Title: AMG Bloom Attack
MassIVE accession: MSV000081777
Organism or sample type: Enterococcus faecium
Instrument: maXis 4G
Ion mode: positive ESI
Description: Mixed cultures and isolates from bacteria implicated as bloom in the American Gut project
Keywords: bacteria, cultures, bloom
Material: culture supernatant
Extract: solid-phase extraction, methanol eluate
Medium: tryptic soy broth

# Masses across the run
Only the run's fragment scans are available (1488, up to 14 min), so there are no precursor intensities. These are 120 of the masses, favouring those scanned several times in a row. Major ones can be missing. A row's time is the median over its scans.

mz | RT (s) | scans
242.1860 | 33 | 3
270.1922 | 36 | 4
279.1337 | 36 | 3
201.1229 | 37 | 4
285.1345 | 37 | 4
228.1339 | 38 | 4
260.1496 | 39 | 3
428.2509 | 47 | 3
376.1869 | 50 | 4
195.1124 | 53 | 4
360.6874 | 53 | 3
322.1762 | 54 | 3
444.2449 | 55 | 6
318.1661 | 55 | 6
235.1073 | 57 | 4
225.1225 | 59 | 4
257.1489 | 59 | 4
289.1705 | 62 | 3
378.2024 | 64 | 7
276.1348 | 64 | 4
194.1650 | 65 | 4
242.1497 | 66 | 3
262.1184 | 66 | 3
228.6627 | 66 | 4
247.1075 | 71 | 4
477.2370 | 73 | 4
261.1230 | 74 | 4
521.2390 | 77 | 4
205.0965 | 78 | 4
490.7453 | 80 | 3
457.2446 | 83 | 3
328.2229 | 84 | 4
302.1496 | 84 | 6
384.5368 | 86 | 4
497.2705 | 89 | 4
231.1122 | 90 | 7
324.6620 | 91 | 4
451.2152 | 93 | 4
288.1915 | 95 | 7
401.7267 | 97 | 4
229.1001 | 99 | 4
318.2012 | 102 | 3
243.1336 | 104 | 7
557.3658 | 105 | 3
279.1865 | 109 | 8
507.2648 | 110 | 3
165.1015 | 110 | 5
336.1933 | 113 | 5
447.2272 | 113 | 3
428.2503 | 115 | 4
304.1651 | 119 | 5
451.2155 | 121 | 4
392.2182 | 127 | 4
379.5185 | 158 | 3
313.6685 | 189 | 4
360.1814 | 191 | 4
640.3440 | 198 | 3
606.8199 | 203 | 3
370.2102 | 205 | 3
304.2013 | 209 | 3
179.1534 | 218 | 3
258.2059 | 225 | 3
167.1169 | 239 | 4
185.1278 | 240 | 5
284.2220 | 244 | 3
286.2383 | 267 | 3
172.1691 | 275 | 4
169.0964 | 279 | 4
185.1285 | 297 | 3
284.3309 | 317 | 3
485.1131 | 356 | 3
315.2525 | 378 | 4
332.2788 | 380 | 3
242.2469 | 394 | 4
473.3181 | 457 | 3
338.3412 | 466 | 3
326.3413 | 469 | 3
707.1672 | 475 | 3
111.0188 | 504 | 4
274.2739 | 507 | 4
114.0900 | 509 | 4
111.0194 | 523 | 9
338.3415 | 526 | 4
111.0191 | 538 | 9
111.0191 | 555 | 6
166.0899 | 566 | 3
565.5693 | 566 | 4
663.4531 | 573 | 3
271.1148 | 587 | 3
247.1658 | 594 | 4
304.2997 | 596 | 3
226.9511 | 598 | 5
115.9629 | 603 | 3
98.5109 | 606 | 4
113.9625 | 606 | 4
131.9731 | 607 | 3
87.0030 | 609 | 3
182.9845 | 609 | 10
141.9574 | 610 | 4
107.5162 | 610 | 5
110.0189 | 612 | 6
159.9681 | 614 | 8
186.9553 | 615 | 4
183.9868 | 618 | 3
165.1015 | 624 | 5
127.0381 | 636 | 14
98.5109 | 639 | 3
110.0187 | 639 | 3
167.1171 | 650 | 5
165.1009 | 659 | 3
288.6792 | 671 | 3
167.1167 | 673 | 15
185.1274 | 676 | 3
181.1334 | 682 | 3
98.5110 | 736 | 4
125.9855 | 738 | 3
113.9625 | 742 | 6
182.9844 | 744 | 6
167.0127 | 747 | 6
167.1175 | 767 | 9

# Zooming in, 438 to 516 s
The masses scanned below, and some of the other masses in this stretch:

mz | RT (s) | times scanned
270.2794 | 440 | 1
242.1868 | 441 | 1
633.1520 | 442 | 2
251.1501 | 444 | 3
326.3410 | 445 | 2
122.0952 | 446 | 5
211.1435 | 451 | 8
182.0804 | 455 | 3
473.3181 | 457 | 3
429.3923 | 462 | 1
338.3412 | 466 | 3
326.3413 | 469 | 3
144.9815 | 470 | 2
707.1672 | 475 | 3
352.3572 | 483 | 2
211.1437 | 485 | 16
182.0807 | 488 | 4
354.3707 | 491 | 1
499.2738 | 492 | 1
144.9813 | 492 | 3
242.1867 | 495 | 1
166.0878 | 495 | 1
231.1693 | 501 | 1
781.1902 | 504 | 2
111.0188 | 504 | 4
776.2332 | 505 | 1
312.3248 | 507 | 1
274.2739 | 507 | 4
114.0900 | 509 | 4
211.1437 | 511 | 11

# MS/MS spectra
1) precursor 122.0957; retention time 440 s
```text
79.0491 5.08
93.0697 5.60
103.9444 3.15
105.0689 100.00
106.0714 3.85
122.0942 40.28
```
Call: Tentative composition C8H12N+.
Fragment ions: 93.0697 C7H9+ (loss of CH3N) | 105.0689 C8H9+ (loss of NH3) | 122.0942 C8H12N+ precursor

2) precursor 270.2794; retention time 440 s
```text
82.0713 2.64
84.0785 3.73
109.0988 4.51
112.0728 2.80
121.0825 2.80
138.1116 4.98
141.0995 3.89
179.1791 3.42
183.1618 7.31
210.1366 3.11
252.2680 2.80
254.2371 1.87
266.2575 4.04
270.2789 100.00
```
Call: Tentative composition C17H36NO+. This scan alone may not settle the call.

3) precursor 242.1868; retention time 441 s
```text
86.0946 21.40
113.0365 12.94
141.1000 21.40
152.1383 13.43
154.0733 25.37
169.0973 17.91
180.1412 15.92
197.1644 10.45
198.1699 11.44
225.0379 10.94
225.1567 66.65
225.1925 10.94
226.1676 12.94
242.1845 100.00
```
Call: Tentative composition C12H24N3O2+. This scan alone may not settle the call.

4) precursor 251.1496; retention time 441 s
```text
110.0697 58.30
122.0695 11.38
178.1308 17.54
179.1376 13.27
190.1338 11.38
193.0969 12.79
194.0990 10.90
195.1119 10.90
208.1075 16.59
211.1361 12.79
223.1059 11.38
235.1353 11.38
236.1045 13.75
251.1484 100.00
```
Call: Tentative composition C12H19N4O2+. This scan alone may not settle the call.

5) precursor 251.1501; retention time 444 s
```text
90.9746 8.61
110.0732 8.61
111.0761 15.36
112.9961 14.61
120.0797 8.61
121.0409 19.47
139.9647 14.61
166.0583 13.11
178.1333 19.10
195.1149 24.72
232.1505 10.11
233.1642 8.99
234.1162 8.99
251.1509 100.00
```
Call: Fragments with one fitting formula: 120.0797 C8H10N+. Commonly read as 120.0797 (phenylalanine immonium), though other structures fit.

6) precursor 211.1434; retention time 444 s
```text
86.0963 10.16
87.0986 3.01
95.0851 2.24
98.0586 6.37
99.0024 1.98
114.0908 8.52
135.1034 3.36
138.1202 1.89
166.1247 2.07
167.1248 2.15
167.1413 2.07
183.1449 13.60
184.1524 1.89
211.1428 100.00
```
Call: Composition C11H19N2O2+; not identified further.
Fragment ions: 86.0963 C5H12N+ | 95.0851 C7H11+ | 98.0586 C5H8NO+ | 114.0908 C6H12NO+ (loss of C5H7NO) | 135.1034 C9H13N+• | 211.1428 C11H19N2O2+ precursor

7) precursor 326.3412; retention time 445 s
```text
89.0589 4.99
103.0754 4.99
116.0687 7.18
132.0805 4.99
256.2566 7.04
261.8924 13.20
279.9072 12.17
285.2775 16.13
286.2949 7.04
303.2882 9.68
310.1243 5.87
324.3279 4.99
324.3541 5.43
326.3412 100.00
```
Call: Fragments with one fitting formula: 103.0754 C5H11O2+, 89.0589 C4H9O2+. Commonly read as 89.0589 (polyethylene glycol unit), though other structures fit.

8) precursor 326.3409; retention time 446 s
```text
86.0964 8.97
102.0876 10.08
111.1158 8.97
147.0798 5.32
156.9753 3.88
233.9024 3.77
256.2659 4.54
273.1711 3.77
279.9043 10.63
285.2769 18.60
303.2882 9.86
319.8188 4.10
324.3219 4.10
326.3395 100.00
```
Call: Fragments with one fitting formula: 111.1158 C8H15+, 86.0964 C5H12N+. Commonly read as 86.0964 (leucine or isoleucine immonium), though other structures fit.

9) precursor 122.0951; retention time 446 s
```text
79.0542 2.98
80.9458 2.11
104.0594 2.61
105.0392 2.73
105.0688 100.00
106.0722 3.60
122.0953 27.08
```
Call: Precursor loses NH3 to 105.0688. Fragments with one fitting formula: 105.0688 C8H9+.

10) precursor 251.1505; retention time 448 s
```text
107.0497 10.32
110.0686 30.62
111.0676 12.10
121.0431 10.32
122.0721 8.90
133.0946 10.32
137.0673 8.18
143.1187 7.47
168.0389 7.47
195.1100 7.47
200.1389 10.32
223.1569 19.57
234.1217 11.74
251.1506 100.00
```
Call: Precursor loses NH3 to 234.1217.

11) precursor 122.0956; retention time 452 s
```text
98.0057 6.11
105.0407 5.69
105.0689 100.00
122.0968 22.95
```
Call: Tentative composition C8H12N+. This scan alone may not settle the call.
Fragment ions: 105.0689 C8H9+ (loss of NH3) | 122.0968 C8H12N+ precursor

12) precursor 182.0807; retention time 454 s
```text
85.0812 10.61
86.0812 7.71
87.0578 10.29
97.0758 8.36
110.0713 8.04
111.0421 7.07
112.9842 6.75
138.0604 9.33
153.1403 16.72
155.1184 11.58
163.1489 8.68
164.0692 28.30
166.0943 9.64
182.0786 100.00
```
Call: Ion C9H12NO3+, likely [M+H]+ of C9H11NO3; structure open.

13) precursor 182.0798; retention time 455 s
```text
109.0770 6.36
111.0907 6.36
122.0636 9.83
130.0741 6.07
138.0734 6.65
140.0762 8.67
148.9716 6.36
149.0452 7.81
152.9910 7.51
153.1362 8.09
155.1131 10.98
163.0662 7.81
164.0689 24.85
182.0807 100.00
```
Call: Composition C9H12NO3+; not identified further. This scan alone may not settle the call.

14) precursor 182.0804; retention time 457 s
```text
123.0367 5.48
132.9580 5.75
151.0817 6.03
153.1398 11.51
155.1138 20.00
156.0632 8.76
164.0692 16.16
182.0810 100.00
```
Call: Composition C9H12NO3+; not identified further. This scan alone may not settle the call.

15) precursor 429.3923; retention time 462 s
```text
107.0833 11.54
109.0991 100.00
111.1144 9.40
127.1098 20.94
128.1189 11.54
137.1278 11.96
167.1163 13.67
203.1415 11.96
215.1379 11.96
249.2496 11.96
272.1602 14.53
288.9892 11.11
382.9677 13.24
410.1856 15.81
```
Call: Tentative composition C26H53O4+. This ion alone may not settle the call. Much of the strong signal is not assigned to this ion.

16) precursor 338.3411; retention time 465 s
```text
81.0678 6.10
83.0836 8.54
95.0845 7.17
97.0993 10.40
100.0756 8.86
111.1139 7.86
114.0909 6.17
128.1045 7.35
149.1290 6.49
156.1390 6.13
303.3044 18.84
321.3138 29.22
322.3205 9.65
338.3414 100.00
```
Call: Composition C22H44NO+; not identified further. This scan alone may not settle the call.

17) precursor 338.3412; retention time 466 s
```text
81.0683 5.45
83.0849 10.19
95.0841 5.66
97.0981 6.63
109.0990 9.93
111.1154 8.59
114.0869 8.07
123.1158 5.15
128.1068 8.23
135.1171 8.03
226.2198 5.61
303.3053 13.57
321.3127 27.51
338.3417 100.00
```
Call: Precursor loses NH3 to 321.3127. Fragments with one fitting formula: 128.1068 C7H14NO+, 123.1158 C9H15+, 111.1154 C8H15+, 95.0841 C7H11+, 83.0849 C6H11+.

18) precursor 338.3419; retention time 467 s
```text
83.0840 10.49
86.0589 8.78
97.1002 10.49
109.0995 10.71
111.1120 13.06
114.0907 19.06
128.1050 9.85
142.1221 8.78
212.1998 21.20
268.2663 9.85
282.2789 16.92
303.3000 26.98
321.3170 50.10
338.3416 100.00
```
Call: Precursor loses C4H8 to 282.2789. Fragments with one fitting formula: 142.1221 C8H16NO+, 114.0907 C6H12NO+, 109.0995 C8H13+, 97.1002 C7H13+, 86.0589 C4H8NO+.

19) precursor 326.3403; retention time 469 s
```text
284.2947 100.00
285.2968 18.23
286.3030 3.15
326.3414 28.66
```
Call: Tentative composition C21H44NO+. This scan alone may not settle the call.

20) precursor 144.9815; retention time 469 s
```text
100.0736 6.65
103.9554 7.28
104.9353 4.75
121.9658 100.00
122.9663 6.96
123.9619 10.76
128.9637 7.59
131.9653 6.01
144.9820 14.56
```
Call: Reads as inorganic or metal-containing ion.

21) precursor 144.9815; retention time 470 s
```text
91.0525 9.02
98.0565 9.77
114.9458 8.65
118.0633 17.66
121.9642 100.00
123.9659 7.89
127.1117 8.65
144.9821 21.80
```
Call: Tentative composition C2H7ClO3P+. Much of the strong signal is not assigned to this ion.

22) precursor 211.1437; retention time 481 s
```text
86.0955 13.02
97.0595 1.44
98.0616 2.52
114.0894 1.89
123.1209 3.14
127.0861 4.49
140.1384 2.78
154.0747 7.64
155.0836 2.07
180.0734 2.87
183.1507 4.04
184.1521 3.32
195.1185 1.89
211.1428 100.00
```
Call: Tentatively Cyclo(proline-leucine), CC(C)CC1NC(=O)C2CCCN2C1=O or a related isomer (C11H18N2O2, [M+H]+).

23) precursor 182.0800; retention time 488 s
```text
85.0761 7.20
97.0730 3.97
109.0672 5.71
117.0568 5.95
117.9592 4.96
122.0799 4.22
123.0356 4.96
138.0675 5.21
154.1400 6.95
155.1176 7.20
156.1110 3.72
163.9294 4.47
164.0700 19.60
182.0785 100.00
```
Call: Composition C9H12NO3+; not identified further. This scan alone may not settle the call.

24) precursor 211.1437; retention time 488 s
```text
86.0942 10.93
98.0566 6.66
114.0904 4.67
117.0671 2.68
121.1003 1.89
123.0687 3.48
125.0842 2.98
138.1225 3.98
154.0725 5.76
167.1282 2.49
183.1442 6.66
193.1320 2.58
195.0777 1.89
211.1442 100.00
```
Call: Precursor loses H2O to 193.1320. Fragments with one fitting formula: 121.1003 C9H13+.

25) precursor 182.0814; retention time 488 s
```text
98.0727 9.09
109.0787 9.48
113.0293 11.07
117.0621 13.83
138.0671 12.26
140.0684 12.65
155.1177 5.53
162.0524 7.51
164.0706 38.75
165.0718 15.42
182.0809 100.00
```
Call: Tentative composition C9H12NO3+.

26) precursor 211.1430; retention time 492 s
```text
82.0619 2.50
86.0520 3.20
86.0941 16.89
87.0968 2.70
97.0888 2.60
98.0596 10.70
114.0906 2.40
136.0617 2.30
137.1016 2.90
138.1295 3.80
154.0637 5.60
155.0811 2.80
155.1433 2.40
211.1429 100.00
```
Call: Ion C11H19N2O2+, likely [M+H]+ of C11H18N2O2; structure open.

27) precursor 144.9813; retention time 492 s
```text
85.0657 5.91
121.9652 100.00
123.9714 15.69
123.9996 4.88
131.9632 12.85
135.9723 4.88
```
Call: Reads as inorganic or metal-containing ion.

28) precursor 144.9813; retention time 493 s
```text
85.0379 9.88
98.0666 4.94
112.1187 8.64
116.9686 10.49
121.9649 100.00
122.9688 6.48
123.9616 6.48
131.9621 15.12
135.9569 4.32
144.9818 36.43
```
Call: Reads as inorganic or metal-containing ion.

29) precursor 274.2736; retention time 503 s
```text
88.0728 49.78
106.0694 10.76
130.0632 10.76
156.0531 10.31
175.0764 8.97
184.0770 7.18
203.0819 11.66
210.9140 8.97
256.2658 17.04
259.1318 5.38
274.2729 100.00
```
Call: Tentative composition C16H36NO2+.

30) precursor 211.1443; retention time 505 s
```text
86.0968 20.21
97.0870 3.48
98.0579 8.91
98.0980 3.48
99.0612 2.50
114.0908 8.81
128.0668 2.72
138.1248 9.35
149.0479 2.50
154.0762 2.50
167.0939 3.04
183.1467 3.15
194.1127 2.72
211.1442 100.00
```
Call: Fragments with one fitting formula: 114.0908 C6H12NO+.

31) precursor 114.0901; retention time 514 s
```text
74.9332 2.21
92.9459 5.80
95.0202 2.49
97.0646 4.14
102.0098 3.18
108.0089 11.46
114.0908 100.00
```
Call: Tentative composition C6H12NO+.

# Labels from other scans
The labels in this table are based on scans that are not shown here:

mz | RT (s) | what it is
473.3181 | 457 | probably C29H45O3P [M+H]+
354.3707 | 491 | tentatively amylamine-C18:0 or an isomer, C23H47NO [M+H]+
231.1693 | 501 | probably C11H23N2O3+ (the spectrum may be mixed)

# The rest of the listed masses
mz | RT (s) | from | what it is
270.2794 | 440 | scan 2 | tentatively C17H36NO+
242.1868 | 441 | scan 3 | tentatively C12H24N3O2+
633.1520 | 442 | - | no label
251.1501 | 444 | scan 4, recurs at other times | tentatively C12H19N4O2+ (perhaps background, or a peak's tail)
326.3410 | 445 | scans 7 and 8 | no label
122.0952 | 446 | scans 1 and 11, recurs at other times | tentatively C8H12N+ (perhaps background, or a peak's tail)
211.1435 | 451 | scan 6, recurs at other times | C11H19N2O2+ (perhaps background, or a peak's tail)
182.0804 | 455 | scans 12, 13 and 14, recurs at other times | probably C9H11NO3 [M+H]+ (perhaps background, or a peak's tail)
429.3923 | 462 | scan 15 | tentatively C26H53O4+ (the spectrum may be mixed)
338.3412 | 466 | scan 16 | probably C22H44NO+
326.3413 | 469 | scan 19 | tentatively C21H44NO+
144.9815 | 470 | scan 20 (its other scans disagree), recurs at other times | probably an inorganic or metal-containing ion (perhaps background, or a peak's tail)
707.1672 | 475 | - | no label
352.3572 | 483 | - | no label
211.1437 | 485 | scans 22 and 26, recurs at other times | tentatively Cyclo(proline-leucine) or an isomer, C11H18N2O2 [M+H]+ (perhaps background, or a peak's tail)
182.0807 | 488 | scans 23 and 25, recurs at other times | probably C9H12NO3+ (perhaps background, or a peak's tail)
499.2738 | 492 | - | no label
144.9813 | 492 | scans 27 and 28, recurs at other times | probably an inorganic or metal-containing ion (perhaps background, or a peak's tail)
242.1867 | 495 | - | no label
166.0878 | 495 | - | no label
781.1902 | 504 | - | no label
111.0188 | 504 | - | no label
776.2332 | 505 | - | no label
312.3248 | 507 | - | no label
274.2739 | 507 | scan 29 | tentatively C16H36NO2+
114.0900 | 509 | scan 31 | tentatively C6H12NO+
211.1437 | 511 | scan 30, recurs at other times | no label (perhaps background, or a peak's tail)